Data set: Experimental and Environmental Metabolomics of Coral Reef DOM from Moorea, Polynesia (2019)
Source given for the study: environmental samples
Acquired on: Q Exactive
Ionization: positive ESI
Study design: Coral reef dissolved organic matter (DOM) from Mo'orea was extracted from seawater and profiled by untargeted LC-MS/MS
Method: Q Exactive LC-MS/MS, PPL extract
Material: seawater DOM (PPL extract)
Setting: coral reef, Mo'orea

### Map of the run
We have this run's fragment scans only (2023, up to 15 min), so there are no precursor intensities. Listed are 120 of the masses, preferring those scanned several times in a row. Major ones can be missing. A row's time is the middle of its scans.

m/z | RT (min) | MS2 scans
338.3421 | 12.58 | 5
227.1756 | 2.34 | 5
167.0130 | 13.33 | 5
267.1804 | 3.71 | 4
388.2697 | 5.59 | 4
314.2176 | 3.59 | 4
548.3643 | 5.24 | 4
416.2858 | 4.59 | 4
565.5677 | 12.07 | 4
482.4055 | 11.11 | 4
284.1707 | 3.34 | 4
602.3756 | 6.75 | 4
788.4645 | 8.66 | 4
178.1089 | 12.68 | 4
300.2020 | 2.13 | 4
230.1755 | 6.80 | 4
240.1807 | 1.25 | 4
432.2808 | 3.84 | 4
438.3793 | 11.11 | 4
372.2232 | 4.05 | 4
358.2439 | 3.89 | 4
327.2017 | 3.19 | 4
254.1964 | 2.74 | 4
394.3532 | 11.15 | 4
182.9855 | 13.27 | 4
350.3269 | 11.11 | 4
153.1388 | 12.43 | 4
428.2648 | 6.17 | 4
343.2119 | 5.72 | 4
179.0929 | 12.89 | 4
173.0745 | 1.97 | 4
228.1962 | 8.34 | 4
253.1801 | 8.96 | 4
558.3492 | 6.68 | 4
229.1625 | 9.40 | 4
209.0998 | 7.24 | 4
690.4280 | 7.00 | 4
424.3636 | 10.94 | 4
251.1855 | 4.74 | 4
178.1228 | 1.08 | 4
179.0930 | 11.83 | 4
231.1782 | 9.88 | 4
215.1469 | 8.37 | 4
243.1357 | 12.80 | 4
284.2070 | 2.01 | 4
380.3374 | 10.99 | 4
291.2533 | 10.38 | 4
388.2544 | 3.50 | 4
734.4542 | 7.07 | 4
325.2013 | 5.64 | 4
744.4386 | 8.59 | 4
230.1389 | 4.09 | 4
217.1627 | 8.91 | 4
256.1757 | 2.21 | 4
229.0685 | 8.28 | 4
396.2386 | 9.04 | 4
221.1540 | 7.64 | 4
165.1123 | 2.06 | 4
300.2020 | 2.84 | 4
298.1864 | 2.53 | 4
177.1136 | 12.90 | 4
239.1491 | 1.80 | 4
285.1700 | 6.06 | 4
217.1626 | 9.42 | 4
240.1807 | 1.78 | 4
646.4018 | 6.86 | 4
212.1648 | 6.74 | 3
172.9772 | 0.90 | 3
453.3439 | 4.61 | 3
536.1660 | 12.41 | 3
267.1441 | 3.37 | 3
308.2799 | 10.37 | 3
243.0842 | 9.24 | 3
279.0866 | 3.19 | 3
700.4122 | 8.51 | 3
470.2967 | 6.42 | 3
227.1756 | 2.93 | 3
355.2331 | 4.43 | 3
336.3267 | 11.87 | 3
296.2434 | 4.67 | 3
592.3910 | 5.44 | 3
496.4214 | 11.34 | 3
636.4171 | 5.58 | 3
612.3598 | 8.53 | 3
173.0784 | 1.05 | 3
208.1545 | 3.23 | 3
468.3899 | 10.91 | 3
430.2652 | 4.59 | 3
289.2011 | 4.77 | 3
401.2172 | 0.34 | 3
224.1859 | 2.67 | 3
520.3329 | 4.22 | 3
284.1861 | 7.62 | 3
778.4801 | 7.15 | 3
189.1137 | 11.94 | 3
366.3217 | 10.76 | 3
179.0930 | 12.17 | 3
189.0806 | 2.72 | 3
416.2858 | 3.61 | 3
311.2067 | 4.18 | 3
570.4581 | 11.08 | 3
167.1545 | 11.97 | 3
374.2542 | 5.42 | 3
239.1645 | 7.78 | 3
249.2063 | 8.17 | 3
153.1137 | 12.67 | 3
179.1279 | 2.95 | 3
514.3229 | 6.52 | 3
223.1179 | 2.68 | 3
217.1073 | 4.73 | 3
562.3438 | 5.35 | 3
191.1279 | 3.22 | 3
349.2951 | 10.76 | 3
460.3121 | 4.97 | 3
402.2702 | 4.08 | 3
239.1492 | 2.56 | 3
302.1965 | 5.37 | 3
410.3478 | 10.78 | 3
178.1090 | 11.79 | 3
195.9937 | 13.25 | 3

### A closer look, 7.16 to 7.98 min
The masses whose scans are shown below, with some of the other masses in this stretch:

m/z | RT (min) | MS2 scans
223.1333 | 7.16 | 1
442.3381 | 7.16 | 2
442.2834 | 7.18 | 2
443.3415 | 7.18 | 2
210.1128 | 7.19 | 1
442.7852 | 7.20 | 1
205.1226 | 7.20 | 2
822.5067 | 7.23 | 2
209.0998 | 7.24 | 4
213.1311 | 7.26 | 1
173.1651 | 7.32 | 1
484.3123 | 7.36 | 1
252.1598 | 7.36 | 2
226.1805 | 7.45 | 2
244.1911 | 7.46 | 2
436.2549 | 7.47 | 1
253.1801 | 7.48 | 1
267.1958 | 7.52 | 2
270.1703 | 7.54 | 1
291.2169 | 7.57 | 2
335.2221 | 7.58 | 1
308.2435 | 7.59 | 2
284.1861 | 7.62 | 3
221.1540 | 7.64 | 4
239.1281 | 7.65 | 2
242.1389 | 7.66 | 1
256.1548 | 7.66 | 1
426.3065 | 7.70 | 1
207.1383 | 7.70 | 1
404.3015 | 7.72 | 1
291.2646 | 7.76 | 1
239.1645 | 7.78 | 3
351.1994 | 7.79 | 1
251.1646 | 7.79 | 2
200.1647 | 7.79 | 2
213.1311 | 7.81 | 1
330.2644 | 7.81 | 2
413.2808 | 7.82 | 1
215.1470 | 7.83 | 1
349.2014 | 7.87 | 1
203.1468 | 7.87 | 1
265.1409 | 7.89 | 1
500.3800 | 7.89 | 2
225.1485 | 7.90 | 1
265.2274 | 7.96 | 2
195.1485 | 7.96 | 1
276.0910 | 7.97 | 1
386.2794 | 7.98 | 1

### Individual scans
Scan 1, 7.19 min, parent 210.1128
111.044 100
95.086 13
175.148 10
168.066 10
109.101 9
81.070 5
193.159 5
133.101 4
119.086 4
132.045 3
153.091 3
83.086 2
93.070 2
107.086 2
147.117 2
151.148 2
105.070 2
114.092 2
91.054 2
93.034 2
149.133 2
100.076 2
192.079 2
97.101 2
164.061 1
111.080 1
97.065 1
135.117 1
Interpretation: Assigned product ions: 168.066 C8H10NO3+, 111.044 C6H7O2+, 109.101 C8H13+, 95.086 C7H11+. [M+H]+ of C11H15NO3, probably Propoxur, CNC(=O)Oc1ccccc1OC(C)C. Estimated probability 0.77. Class: Benzene and substituted derivatives.
Candidates for C11H15NO3 [M+H]+, with the chance of each: 0.77 Propoxur, CNC(=O)Oc1ccccc1OC(C)C; 0.23 other

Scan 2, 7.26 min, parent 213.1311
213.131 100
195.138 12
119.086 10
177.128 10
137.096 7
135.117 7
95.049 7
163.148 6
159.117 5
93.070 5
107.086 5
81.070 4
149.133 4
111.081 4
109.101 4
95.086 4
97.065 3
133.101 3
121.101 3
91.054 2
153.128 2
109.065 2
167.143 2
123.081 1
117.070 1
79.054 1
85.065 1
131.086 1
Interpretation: Tentative composition C12H21OS+. The call may need more than this one scan. Estimated probability 0.83.

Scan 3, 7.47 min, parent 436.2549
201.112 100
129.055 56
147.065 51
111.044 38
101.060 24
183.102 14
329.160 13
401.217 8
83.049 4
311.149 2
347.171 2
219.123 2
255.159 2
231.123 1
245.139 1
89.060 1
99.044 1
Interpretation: Peaks explained: 201.112 C10H17O4+, 129.055 C6H9O3+. [M+NH4]+ of C20H34O9; best candidate, uncertain: (AA-BD)2 linear, O=C(O)CCCCC(=O)OCCCCOC(=O)CCCCC(=O)OCCCCO. Estimated probability 0.63. Class: Hydroxy acids and derivatives.
Candidates for C20H34O9 [M+NH4]+, with the chance of each: 0.63 (AA-BD)2 linear, O=C(O)CCCCC(=O)OCCCCOC(=O)CCCCC(=O)OCCCCO; 0.37 other

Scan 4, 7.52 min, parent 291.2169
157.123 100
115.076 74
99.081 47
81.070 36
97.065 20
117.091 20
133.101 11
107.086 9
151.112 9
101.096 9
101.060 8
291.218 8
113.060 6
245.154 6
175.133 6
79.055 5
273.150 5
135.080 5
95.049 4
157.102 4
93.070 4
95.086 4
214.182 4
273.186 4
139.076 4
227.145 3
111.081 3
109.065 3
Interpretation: Assigned product ions: 157.123 C9H17O2+, 117.091 C6H13O2+, 115.076 C6H11O2+, 99.081 C6H11O+, 97.065 C6H9O+, 81.070 C6H9+. Likely formula C15H30O5 ([M+H]+, ion C15H31O5+). Estimated probability 0.83.

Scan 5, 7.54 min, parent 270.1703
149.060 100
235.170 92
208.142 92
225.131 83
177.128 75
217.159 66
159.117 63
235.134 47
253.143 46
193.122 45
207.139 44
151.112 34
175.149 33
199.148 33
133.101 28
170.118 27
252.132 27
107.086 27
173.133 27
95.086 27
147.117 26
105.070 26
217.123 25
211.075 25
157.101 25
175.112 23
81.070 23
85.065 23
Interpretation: Fragment formulas: 177.128 C12H17O+, 159.117 C12H15+. Tentative composition C14H24NO4+. Estimated probability 0.54.

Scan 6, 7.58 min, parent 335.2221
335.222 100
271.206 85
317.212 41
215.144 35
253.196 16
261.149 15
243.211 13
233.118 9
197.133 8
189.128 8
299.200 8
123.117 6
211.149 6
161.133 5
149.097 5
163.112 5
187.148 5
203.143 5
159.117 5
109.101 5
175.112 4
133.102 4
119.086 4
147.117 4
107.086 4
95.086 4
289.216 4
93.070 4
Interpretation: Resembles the [M+H]+ spectrum of 7-oxo-13-epi-pimara-8,15-dien-18-oic acid (C=CC1(C)CCC2=C(C1)C(=O)CC1C(C)(C(=O)O)CCCC21C, m/z 317.2111); the precursor differs by +H2O. 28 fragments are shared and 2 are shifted. That gives C20H31O4+. Suggests water added: a hydrated form, or a less dehydrated ion of the same compound. The scaffold is a hypothesis.

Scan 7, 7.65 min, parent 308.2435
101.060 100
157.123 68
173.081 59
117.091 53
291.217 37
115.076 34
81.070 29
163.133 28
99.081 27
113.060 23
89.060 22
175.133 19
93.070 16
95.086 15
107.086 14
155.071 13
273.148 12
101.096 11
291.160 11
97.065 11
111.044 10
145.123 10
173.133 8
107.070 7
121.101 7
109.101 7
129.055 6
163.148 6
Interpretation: Appears at about the same time as scan 4, and together they fit one molecule, C15H30O5, as [M+H]+ there and [M+NH4]+ here. That would make the ion C15H34NO5+.

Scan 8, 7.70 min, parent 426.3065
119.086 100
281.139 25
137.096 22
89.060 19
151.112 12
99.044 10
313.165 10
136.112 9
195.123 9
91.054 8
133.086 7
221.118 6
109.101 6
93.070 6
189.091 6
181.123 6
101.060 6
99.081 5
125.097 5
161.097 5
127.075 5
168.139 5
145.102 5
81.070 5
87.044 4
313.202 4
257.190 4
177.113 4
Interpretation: Tentative composition C20H44NO8+. Another ion of the same compound would help confirm this. Estimated probability 0.82.

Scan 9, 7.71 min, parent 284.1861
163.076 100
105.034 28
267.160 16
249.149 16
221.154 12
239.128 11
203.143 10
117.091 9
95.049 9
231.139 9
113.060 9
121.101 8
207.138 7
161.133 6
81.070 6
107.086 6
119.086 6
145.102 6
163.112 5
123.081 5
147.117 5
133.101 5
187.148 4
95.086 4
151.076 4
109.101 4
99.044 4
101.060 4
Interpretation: Assigned ions: 267.160 C15H23O4+, 249.149 C15H21O3+, 239.128 C13H19O4+, 221.154 C14H21O2+, 203.143 C14H19O+, 105.034 C7H5O+. Likely formula C15H22O4 ([M+NH4]+, ion C15H26NO4+).

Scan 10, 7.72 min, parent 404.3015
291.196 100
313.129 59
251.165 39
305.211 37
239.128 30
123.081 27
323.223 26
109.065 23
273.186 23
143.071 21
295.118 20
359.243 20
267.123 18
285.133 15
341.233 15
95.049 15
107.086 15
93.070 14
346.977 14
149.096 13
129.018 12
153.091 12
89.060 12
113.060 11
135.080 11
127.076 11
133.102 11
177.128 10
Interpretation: Tentative composition C21H42NO6+. Another ion of the same compound would help confirm this. Estimated probability 0.65.

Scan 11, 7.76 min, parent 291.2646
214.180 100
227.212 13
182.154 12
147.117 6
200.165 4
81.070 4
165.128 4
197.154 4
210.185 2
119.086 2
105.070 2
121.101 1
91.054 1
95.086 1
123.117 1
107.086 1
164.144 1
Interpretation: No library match. Formula candidates: C15H35N2O3+, score 0.26.

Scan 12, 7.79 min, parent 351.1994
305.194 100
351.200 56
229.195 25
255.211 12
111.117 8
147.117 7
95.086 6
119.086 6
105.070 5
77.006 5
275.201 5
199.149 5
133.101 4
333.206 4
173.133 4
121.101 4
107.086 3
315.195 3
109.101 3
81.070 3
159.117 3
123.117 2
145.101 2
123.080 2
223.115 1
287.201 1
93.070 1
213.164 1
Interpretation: Fragments: 305.194 C19H29OS+, 255.211 C19H27+, 229.195 C17H25+. Tentative composition C20H31O3S+. Estimated probability 0.72.

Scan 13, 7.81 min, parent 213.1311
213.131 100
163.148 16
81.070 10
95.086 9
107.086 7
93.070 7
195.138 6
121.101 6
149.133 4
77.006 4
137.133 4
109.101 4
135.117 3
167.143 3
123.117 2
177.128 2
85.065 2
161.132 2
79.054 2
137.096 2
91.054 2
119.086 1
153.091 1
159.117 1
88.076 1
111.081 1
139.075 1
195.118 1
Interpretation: Assigned product ions: 163.148 C12H19+, 81.070 C6H9+. Ion formula C12H21OS+; adduct and structure open. Estimated probability 0.99.

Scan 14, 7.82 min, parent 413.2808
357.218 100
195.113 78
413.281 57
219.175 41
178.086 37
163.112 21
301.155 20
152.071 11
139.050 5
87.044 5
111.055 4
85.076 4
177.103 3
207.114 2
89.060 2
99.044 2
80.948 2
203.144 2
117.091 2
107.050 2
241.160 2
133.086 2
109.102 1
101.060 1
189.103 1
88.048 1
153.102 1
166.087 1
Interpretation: Fragment formulas: 357.218 C21H29N2O3+, 219.175 C15H23O+, 195.113 C10H15N2O2+. Likely formula C25H36N2O3 ([M+H]+, ion C25H37N2O3+). Estimated probability 0.96.

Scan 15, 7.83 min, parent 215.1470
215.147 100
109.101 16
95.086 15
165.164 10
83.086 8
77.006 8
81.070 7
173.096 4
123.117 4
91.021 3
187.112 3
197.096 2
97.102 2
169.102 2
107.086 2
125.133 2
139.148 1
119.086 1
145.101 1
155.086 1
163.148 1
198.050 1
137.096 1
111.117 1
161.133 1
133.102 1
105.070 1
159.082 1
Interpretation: Fragment formulas: 165.164 C12H21+, 109.101 C8H13+, 95.086 C7H11+. Likely formula C12H22OS ([M+H]+, ion C12H23OS+). Estimated probability 0.89.

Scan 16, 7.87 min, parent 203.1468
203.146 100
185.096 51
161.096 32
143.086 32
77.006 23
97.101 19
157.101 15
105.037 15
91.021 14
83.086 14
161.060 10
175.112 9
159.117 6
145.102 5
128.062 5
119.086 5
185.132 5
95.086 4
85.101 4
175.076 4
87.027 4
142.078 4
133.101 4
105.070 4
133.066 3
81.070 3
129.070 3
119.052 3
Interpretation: Tentative composition C11H23OS+. The call may need more than this one scan.

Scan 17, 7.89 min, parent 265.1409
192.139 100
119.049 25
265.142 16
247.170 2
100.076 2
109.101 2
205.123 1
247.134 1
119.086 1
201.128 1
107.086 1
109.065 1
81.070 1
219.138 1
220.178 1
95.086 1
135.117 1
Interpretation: Tentative composition C13H22NaO4+. Much of the strong signal is not assigned to this ion.

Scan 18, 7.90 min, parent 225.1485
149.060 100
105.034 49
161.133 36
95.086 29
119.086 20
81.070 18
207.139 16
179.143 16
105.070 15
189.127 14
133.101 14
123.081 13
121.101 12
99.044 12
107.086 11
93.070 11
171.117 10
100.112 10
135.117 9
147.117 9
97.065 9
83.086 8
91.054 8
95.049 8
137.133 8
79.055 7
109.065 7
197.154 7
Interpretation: Peaks explained: 161.133 C12H17+, 105.034 C7H5O+, 95.086 C7H11+. Likely formula C13H20O3 ([M+H]+, ion C13H21O3+). Estimated probability 0.97.

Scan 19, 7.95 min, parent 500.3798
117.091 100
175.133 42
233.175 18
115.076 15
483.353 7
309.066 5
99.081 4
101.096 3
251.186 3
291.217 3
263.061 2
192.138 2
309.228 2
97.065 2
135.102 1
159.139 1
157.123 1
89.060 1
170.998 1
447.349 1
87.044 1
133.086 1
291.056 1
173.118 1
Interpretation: Assigned product ions: 175.133 C9H19O3+, 117.091 C6H13O2+. [M+NH4]+ of C24H50O9, probably PPG (8), CC(O)COC(C)COC(C)COC(C)COC(C)COC(C)COC(C)COC(C)CO. Estimated probability 0.77. Class: Organooxygen compounds.
Candidates for C24H50O9 [M+NH4]+, with the chance of each: 0.77 PPG (8), CC(O)COC(C)COC(C)COC(C)COC(C)COC(C)COC(C)COC(C)CO; 0.05 OCCCOCCCOCCCOCCCOCCCOCCCOCCCOCCCO; 0.04 CC(O)COC(C)COC(C)COC(C)COCC(C)OCC(C)OCC(C)OCC(C)O; 0.14 other

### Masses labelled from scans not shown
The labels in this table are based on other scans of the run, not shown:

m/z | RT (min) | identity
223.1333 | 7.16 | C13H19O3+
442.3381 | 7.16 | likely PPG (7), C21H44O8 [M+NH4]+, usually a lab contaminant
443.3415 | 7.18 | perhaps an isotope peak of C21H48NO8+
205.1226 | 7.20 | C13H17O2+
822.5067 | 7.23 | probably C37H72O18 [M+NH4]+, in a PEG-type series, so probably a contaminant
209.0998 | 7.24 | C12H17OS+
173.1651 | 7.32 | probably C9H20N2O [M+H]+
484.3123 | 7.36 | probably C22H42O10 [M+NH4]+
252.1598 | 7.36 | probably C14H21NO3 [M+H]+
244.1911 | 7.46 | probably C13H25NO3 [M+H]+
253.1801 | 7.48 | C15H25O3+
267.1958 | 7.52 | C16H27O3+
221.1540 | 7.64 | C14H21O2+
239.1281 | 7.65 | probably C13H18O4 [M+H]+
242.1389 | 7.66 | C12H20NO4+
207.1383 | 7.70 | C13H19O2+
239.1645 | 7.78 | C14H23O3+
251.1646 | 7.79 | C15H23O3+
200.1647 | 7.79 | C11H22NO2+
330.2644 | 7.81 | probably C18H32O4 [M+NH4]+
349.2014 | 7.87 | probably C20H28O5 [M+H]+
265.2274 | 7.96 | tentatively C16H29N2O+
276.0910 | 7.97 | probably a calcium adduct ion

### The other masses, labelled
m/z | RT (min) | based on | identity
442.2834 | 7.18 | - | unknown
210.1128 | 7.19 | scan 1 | likely Propoxur, C11H15NO3 [M+H]+
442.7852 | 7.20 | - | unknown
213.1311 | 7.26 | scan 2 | tentatively C12H21OS+
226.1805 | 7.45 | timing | probably [M+H-H2O]+ of the molecule that gives 244.1911 (C13H25NO3)
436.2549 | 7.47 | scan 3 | tentatively (AA-BD)2 linear, C20H34O9 [M+NH4]+, usually a lab contaminant
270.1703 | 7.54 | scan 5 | tentatively C14H24NO4+
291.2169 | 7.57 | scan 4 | probably C15H30O5 [M+H]+
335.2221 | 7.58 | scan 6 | C20H31O4+
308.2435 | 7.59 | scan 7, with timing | probably [M+NH4]+ of the molecule that gives 291.2169 (C15H30O5)
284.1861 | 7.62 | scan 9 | probably C15H22O4 [M+NH4]+
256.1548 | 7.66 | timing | probably [M+NH4]+ of the molecule that gives 239.1281 (C13H18O4)
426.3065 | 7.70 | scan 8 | tentatively C20H44NO8+
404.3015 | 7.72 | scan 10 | tentatively C21H42NO6+
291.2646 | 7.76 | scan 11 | unknown
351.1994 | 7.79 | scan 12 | tentatively C20H31O3S+
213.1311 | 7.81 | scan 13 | C12H21OS+
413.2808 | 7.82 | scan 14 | probably C25H36N2O3 [M+H]+
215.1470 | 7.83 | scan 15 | probably C12H22OS [M+H]+
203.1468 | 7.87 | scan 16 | tentatively C11H23OS+
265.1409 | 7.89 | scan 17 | tentatively C13H22NaO4+ (the spectrum may be mixed)
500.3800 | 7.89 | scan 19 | likely PPG (8), C24H50O9 [M+NH4]+, usually a lab contaminant
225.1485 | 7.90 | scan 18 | probably C13H20O3 [M+H]+
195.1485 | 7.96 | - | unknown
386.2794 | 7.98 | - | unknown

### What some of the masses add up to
- At 7.46 min, 2 masses probably come from one molecule, C13H25NO3: 244.1911 [M+H]+ and 226.1805 [M+H-H2O]+.
- At 7.57 min, 2 masses probably come from one molecule, C15H30O5: 291.2169 [M+H]+ and 308.2435 [M+NH4]+.
- At 7.65 min, 2 masses probably come from one molecule, C13H18O4: 239.1281 [M+H]+ and 256.1548 [M+NH4]+.